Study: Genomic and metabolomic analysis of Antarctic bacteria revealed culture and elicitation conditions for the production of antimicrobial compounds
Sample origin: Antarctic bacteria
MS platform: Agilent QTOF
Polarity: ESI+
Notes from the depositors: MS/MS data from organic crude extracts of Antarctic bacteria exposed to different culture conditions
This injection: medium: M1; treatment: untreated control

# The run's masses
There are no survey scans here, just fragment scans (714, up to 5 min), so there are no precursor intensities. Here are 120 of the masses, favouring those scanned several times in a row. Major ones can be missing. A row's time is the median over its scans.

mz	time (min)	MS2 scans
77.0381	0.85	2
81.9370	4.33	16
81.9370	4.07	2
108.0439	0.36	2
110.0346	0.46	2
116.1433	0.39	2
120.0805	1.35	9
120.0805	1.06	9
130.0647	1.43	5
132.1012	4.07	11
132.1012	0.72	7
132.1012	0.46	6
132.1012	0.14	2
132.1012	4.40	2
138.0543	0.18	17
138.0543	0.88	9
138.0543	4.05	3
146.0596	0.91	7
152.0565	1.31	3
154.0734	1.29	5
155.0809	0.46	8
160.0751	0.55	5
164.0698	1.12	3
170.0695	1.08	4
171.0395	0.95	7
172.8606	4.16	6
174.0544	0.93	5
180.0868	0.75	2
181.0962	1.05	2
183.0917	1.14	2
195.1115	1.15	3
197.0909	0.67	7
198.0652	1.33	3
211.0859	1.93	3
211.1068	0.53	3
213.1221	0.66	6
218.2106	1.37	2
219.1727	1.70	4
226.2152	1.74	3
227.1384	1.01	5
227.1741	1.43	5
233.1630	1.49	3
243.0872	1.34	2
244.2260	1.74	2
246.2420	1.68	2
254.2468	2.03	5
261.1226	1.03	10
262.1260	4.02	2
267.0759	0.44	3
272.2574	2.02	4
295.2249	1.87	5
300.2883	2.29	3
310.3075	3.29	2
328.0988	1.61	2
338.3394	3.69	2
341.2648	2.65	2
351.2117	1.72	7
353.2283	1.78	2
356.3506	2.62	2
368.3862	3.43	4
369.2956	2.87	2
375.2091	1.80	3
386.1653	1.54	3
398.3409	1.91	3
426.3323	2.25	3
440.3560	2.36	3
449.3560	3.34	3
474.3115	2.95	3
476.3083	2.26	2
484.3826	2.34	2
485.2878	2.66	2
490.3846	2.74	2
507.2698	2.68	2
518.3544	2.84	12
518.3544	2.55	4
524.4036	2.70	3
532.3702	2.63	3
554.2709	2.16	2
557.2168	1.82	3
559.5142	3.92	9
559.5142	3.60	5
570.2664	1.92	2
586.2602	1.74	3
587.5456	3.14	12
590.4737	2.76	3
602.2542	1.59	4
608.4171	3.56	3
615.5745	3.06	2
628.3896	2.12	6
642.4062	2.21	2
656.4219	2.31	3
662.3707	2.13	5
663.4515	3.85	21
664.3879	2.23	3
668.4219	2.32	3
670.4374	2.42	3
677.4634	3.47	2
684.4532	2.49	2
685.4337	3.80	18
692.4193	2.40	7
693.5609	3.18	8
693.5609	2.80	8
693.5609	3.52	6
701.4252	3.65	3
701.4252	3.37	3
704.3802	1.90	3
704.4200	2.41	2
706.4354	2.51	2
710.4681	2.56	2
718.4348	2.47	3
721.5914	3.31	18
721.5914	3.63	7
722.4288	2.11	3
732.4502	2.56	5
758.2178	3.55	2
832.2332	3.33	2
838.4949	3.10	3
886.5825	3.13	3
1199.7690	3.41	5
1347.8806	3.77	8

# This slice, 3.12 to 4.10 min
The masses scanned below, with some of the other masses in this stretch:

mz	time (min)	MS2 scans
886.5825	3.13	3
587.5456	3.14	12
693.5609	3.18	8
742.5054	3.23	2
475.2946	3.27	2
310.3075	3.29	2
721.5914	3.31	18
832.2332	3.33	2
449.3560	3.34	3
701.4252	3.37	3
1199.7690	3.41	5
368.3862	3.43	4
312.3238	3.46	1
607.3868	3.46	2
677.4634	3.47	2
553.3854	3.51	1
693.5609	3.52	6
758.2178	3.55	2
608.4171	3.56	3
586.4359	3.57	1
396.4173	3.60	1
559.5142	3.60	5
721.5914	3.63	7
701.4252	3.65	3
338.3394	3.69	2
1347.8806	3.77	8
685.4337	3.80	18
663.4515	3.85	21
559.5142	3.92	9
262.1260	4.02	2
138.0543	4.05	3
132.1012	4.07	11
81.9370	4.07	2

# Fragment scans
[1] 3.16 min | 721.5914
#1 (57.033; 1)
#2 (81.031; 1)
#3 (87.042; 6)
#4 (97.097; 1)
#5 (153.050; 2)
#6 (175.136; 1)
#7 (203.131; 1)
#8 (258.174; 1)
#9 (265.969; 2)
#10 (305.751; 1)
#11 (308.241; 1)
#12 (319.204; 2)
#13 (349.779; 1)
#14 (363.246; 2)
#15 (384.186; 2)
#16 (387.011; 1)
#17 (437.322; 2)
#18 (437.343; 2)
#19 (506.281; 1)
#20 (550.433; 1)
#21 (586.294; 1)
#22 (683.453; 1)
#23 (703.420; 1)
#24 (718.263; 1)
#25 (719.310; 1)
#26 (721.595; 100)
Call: Low-mass fragments fit 87.042 C4H7O2+, 57.033 C3H5O+.

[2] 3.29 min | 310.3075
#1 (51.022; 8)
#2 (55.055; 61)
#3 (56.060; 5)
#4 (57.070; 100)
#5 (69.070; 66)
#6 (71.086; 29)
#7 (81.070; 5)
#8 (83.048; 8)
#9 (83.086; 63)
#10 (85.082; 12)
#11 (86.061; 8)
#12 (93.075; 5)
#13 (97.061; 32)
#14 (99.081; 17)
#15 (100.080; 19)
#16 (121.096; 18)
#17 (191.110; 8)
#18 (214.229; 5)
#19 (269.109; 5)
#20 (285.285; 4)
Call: The ion is C20H40NO+. Estimated probability 0.98.
Assigned peaks:
99.081: C6H11O+
86.061: C4H8NO+
83.086: C6H11+
83.048: C5H7O+
81.070: C6H9+
71.086: C5H11+
69.070: C5H9+
57.070: C4H9+
55.055: C4H7+
51.022: C4H3+

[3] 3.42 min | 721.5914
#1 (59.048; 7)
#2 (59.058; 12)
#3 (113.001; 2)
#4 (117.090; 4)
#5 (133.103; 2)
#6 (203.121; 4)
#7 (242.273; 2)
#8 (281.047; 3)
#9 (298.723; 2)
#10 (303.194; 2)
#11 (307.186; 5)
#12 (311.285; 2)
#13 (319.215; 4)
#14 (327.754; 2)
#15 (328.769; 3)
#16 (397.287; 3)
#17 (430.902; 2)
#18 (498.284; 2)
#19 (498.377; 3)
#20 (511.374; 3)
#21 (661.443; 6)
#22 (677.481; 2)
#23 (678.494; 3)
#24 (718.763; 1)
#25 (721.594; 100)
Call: Tentative composition C51H77O2+. This scan alone may not settle the call.

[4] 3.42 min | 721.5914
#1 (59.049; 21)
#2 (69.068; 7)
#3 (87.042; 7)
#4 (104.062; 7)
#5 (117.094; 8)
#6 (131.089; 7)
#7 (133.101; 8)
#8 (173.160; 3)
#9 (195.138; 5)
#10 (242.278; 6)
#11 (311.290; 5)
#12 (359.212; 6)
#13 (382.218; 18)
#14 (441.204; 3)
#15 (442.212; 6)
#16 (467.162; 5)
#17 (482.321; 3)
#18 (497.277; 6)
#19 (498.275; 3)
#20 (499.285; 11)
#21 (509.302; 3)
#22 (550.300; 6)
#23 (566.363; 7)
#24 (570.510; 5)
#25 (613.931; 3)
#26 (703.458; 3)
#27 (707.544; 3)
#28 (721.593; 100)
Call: Low-mass fragments fit 133.101 C10H13+, 69.068 C5H9+, 59.049 C3H7O+.

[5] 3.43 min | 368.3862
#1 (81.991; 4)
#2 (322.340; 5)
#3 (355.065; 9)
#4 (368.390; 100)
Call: The ion is C24H50NO+. This scan alone may not settle the call.

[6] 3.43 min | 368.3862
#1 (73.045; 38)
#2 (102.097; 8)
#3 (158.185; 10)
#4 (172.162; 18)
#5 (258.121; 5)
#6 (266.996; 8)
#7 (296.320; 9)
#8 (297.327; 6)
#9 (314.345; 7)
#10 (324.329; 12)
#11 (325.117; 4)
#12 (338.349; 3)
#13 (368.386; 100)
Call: The ion is C24H50NO+. This scan alone may not settle the call.

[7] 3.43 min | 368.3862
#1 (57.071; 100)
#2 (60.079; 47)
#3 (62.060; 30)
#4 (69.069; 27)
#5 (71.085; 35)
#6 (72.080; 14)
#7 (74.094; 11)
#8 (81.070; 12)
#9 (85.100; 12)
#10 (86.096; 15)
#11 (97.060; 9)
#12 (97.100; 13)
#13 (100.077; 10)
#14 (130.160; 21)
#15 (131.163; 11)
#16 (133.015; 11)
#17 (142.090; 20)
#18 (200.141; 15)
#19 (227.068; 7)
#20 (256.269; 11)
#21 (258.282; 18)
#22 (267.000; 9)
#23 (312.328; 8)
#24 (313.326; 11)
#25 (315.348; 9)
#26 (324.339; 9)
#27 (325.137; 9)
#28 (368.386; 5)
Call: Ion C24H50NO+, likely [M+H]+ of C24H49NO; structure open. Estimated probability 0.90. Likely class: Fatty Acyls. This scan alone may not settle the call.
Assigned peaks:
368.386: precursor
312.328: C20H42NO+ (C4H8 lost)
100.077: C5H10NO+
97.100: C7H13+
86.096: C5H12N+
85.100: C6H13+
81.070: C6H9+
72.080: C4H10N+
71.085: C5H11+
69.069: C5H9+
62.060: C2H8NO+
57.071: C4H9+

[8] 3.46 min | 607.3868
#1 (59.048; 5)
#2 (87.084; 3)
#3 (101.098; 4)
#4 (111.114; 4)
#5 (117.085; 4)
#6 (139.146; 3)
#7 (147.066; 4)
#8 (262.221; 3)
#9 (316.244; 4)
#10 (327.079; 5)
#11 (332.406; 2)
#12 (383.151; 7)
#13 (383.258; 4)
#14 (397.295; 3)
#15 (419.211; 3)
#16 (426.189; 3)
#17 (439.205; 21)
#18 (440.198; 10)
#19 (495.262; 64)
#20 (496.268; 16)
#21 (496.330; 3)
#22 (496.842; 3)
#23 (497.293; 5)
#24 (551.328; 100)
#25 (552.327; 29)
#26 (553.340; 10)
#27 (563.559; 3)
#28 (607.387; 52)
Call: Ion C38H56O4P+, likely [M+H]+ of C38H55O4P; structure open. Estimated probability 0.82.
Assigned peaks:
607.387: precursor
553.340: C34H50O4P+ (C4H6 lost)
551.328: C34H48O4P+ (C4H8 lost)
495.262: C30H40O4P+ (C8H16 lost)
439.205: C26H32O4P+ (C12H24 lost)
59.048: C3H7O+
Candidates for C38H55O4P [M+H]+, with the chance of each:
CC(C)(C)c1ccc(OP(=O)(Oc2ccc(C(C)(C)C)cc2C(C)(C)C)Oc2ccc(C(C)(C)C)cc2C(C)(C)C)cc1 (in silico), p=0.17
(2-tert-butylphenyl) bis(2,4-ditert-butylphenyl) phosphate, CC(C)(C)c1ccc(OP(=O)(Oc2ccccc2C(C)(C)C)Oc2ccc(C(C)(C)C)cc2C(C)(C)C)c(C(C)(C)C)c1, p=0.03
other, p=0.80

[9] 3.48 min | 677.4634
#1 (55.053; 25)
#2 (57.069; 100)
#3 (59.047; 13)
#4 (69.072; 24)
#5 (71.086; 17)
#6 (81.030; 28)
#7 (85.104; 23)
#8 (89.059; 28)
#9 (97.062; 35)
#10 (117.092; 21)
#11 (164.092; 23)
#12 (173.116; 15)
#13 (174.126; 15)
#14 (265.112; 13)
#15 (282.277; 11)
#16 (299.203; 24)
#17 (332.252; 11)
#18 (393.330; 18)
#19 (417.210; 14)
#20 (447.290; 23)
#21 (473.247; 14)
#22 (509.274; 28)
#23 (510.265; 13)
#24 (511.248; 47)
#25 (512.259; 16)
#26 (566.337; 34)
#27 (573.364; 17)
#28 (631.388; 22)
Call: Low-mass fragments fit 117.092 C6H13O2+, 89.059 C4H9O2+, 71.086 C5H11+, 57.069 C4H9+, 55.053 C4H7+. Often a marker: 89.059 (polyethylene glycol unit); isomers are possible.

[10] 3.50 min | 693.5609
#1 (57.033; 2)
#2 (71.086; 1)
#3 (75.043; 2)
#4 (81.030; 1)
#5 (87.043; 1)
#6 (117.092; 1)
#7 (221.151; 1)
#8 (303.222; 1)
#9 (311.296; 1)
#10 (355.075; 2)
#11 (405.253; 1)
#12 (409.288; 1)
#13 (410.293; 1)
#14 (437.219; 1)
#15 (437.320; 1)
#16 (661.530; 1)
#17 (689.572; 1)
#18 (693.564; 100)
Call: Ion C40H78NaO7+, likely [M+Na]+ of C40H78O7; structure open. This scan alone may not settle the call. Estimated probability 0.74.
Assigned peaks:
693.564: precursor
661.530: C39H74NaO6+ (CH4O lost)
437.320: C24H46NaO5+
409.288: C22H42NaO5+
311.296: C20H39O2+
117.092: C6H13O2+
87.043: C4H7O2+
81.030: C3H6NaO+
75.043: C3H7O2+
71.086: C5H11+
57.033: C3H5O+

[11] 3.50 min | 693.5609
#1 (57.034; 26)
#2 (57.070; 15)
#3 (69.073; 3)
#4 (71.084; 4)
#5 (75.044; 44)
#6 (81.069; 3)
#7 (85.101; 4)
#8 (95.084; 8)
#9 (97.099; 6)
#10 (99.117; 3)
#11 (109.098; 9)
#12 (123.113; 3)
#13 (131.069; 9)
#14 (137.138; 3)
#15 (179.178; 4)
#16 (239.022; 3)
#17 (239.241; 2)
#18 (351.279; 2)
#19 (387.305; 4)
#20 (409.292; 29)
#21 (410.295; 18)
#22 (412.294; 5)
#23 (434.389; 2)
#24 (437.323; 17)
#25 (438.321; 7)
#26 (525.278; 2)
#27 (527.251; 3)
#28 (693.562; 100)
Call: Ion C40H78NaO7+, likely [M+Na]+ of C40H78O7; structure open. Estimated probability 0.78.
Assigned peaks:
693.562: precursor
437.323: C24H46NaO5+
409.292: C22H42NaO5+
131.069: C6H11O3+
99.117: C7H15+
85.101: C6H13+
75.044: C3H7O2+
71.084: C5H11+
57.070: C4H9+
57.034: C3H5O+

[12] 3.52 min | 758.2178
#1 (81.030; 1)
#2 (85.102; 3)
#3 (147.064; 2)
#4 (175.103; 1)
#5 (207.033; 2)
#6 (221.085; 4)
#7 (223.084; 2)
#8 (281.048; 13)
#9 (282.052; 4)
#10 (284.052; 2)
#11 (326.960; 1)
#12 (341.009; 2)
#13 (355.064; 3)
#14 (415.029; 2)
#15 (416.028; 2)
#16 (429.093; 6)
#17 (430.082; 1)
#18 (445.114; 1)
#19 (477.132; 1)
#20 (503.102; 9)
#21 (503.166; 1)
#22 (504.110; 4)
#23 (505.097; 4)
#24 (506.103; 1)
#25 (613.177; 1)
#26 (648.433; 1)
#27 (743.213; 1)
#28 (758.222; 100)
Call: Likely siloxane background ion. This scan alone may not settle the call. Estimated probability 0.93.

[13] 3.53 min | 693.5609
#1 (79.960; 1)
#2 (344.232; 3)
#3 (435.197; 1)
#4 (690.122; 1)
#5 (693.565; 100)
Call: Ion C40H78NaO7+, likely [M+Na]+ of C40H78O7; structure open. This scan alone may not settle the call. Estimated probability 0.74.

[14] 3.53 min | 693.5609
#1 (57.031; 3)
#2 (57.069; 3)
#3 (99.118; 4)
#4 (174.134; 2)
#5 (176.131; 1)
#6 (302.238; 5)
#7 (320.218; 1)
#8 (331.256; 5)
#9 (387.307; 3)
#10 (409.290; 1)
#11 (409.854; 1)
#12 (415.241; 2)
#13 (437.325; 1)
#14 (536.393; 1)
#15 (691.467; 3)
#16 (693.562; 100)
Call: Tentative composition C40H78NaO7+. This scan alone may not settle the call.

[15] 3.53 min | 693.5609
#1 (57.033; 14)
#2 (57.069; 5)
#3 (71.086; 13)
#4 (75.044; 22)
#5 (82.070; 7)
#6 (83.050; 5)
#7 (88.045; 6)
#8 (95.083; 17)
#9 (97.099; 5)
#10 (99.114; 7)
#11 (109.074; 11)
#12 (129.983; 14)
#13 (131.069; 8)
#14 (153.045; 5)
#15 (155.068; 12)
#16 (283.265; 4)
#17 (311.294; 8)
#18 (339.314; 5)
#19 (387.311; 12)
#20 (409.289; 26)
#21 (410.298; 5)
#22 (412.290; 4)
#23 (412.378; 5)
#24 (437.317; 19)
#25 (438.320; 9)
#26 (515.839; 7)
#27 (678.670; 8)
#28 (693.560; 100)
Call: Ion C40H78NaO7+, likely [M+Na]+ of C40H78O7; structure open. This scan alone may not settle the call. Estimated probability 0.74.
Assigned peaks:
693.560: precursor
409.289: C22H42NaO5+
387.311: C22H43O5+
311.294: C20H39O2+
283.265: C18H35O2+
131.069: C6H11O3+
97.099: C7H13+
83.050: C5H7O+
75.044: C3H7O2+
71.086: C5H11+
57.069: C4H9+
57.033: C3H5O+

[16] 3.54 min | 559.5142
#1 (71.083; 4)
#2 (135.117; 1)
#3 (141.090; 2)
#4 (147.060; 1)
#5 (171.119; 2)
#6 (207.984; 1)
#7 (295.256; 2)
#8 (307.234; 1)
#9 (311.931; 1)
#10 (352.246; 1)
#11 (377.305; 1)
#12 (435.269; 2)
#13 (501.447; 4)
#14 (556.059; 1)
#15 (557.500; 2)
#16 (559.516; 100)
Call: The ion is C34H68N2NaO2+. Another ion of the same compound would help confirm this.

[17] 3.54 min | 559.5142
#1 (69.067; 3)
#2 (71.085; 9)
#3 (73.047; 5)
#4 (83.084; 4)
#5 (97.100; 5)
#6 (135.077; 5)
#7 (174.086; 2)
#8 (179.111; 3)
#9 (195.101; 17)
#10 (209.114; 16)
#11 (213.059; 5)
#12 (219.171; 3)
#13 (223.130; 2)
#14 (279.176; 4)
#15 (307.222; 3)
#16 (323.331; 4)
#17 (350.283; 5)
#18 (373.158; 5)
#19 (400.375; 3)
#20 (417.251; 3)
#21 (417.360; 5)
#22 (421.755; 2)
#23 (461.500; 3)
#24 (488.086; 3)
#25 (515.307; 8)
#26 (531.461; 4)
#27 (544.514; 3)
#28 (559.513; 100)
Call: The ion is C34H68N2NaO2+. Another ion of the same compound would help confirm this.

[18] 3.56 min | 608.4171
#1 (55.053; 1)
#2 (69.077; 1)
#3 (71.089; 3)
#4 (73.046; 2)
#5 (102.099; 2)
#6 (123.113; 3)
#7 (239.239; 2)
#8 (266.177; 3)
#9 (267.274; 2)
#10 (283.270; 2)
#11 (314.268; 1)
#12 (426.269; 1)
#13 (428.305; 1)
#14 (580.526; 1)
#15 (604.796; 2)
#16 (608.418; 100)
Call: Tentative composition C36H60NNaO3P+. Another ion of the same compound would help confirm this.

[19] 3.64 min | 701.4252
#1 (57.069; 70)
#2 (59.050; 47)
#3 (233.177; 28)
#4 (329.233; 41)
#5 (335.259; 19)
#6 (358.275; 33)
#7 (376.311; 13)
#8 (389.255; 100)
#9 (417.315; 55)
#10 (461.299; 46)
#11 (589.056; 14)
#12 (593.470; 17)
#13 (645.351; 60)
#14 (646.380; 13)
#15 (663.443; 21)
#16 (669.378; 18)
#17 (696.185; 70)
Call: Low-mass fragments fit 59.050 C3H7O+, 57.069 C4H9+.

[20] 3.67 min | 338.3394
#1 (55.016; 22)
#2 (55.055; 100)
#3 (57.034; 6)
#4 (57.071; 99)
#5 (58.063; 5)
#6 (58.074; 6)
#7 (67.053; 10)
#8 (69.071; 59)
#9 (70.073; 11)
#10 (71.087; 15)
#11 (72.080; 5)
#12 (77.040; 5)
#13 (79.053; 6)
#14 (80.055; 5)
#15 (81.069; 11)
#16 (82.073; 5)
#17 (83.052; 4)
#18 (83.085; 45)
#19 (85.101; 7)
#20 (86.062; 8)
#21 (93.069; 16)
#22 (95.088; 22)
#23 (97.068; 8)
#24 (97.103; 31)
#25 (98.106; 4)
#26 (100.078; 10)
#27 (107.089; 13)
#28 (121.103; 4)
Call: The ion is C22H44NO+. Estimated probability 1.00. Likely class: Fatty Acyls.
Assigned peaks:
93.069: C7H9+
85.101: C6H13+
83.085: C6H11+
81.069: C6H9+
79.053: C6H7+
72.080: C4H10N+
71.087: C5H11+
69.071: C5H9+
67.053: C5H7+
58.063: C3H8N+
57.071: C4H9+
57.034: C3H5O+
55.055: C4H7+
55.016: C3H3O+

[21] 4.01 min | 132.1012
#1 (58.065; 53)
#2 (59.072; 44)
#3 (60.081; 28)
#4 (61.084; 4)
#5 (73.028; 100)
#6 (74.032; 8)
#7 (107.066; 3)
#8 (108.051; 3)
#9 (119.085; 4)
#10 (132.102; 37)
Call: The ion is C6H14NO2+. Estimated probability 1.00. Likely class: Organonitrogen compounds.
Assigned peaks:
132.102: precursor
73.028: C3H5O2+ (C3H9N lost)
60.081: C3H10N+ (C3H4O2 lost)
58.065: C3H8N+ (C3H6O2 lost)
Candidates for C6H13NO2 [M+H]+, with the chance of each:
Beta-alanine betaine, C[N+](C)(C)CCC(=O)[O-], p=0.52
other, p=0.48

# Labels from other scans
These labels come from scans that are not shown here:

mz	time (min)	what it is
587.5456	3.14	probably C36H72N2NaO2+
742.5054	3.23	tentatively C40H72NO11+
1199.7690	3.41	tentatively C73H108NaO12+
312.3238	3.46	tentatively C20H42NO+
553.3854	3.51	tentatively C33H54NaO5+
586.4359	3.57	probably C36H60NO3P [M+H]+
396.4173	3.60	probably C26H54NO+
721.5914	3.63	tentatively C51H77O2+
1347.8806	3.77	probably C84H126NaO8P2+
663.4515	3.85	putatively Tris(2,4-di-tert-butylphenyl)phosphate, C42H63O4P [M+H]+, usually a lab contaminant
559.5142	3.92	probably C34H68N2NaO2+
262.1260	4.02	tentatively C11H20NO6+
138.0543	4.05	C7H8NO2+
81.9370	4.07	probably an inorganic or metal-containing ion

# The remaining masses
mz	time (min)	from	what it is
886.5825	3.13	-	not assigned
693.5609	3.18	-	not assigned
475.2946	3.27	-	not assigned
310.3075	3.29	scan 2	C20H40NO+
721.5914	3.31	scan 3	tentatively C51H77O2+
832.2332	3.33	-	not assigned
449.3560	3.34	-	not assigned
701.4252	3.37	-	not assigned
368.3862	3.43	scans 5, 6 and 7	probably C24H49NO [M+H]+
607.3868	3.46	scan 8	probably C38H55O4P [M+H]+
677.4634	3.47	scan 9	not assigned
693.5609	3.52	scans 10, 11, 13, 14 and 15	probably C40H78O7 [M+Na]+
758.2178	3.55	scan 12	probably a siloxane background ion
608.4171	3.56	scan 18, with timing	probably [M+Na]+ of the molecule that gives 586.4359 (C36H60NO3P)
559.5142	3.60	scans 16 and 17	probably C34H68N2NaO2+
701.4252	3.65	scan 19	not assigned
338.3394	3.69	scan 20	C22H44NO+
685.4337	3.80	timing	probably [M+Na]+ of the molecule that gives 663.4515 (putatively Tris(2,4-di-tert-butylphenyl)phosphate), usually a lab contaminant
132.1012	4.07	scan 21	C6H14NO2+

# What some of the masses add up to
- At 3.57 min, 2 masses probably come from one molecule, C36H60NO3P: 586.4359 [M+H]+ and 608.4171 [M+Na]+.
- At 3.85 min, 2 masses probably come from one molecule, putatively Tris(2,4-di-tert-butylphenyl)phosphate (C42H63O4P), usually a lab contaminant: 663.4515 [M+H]+ and 685.4337 [M+Na]+.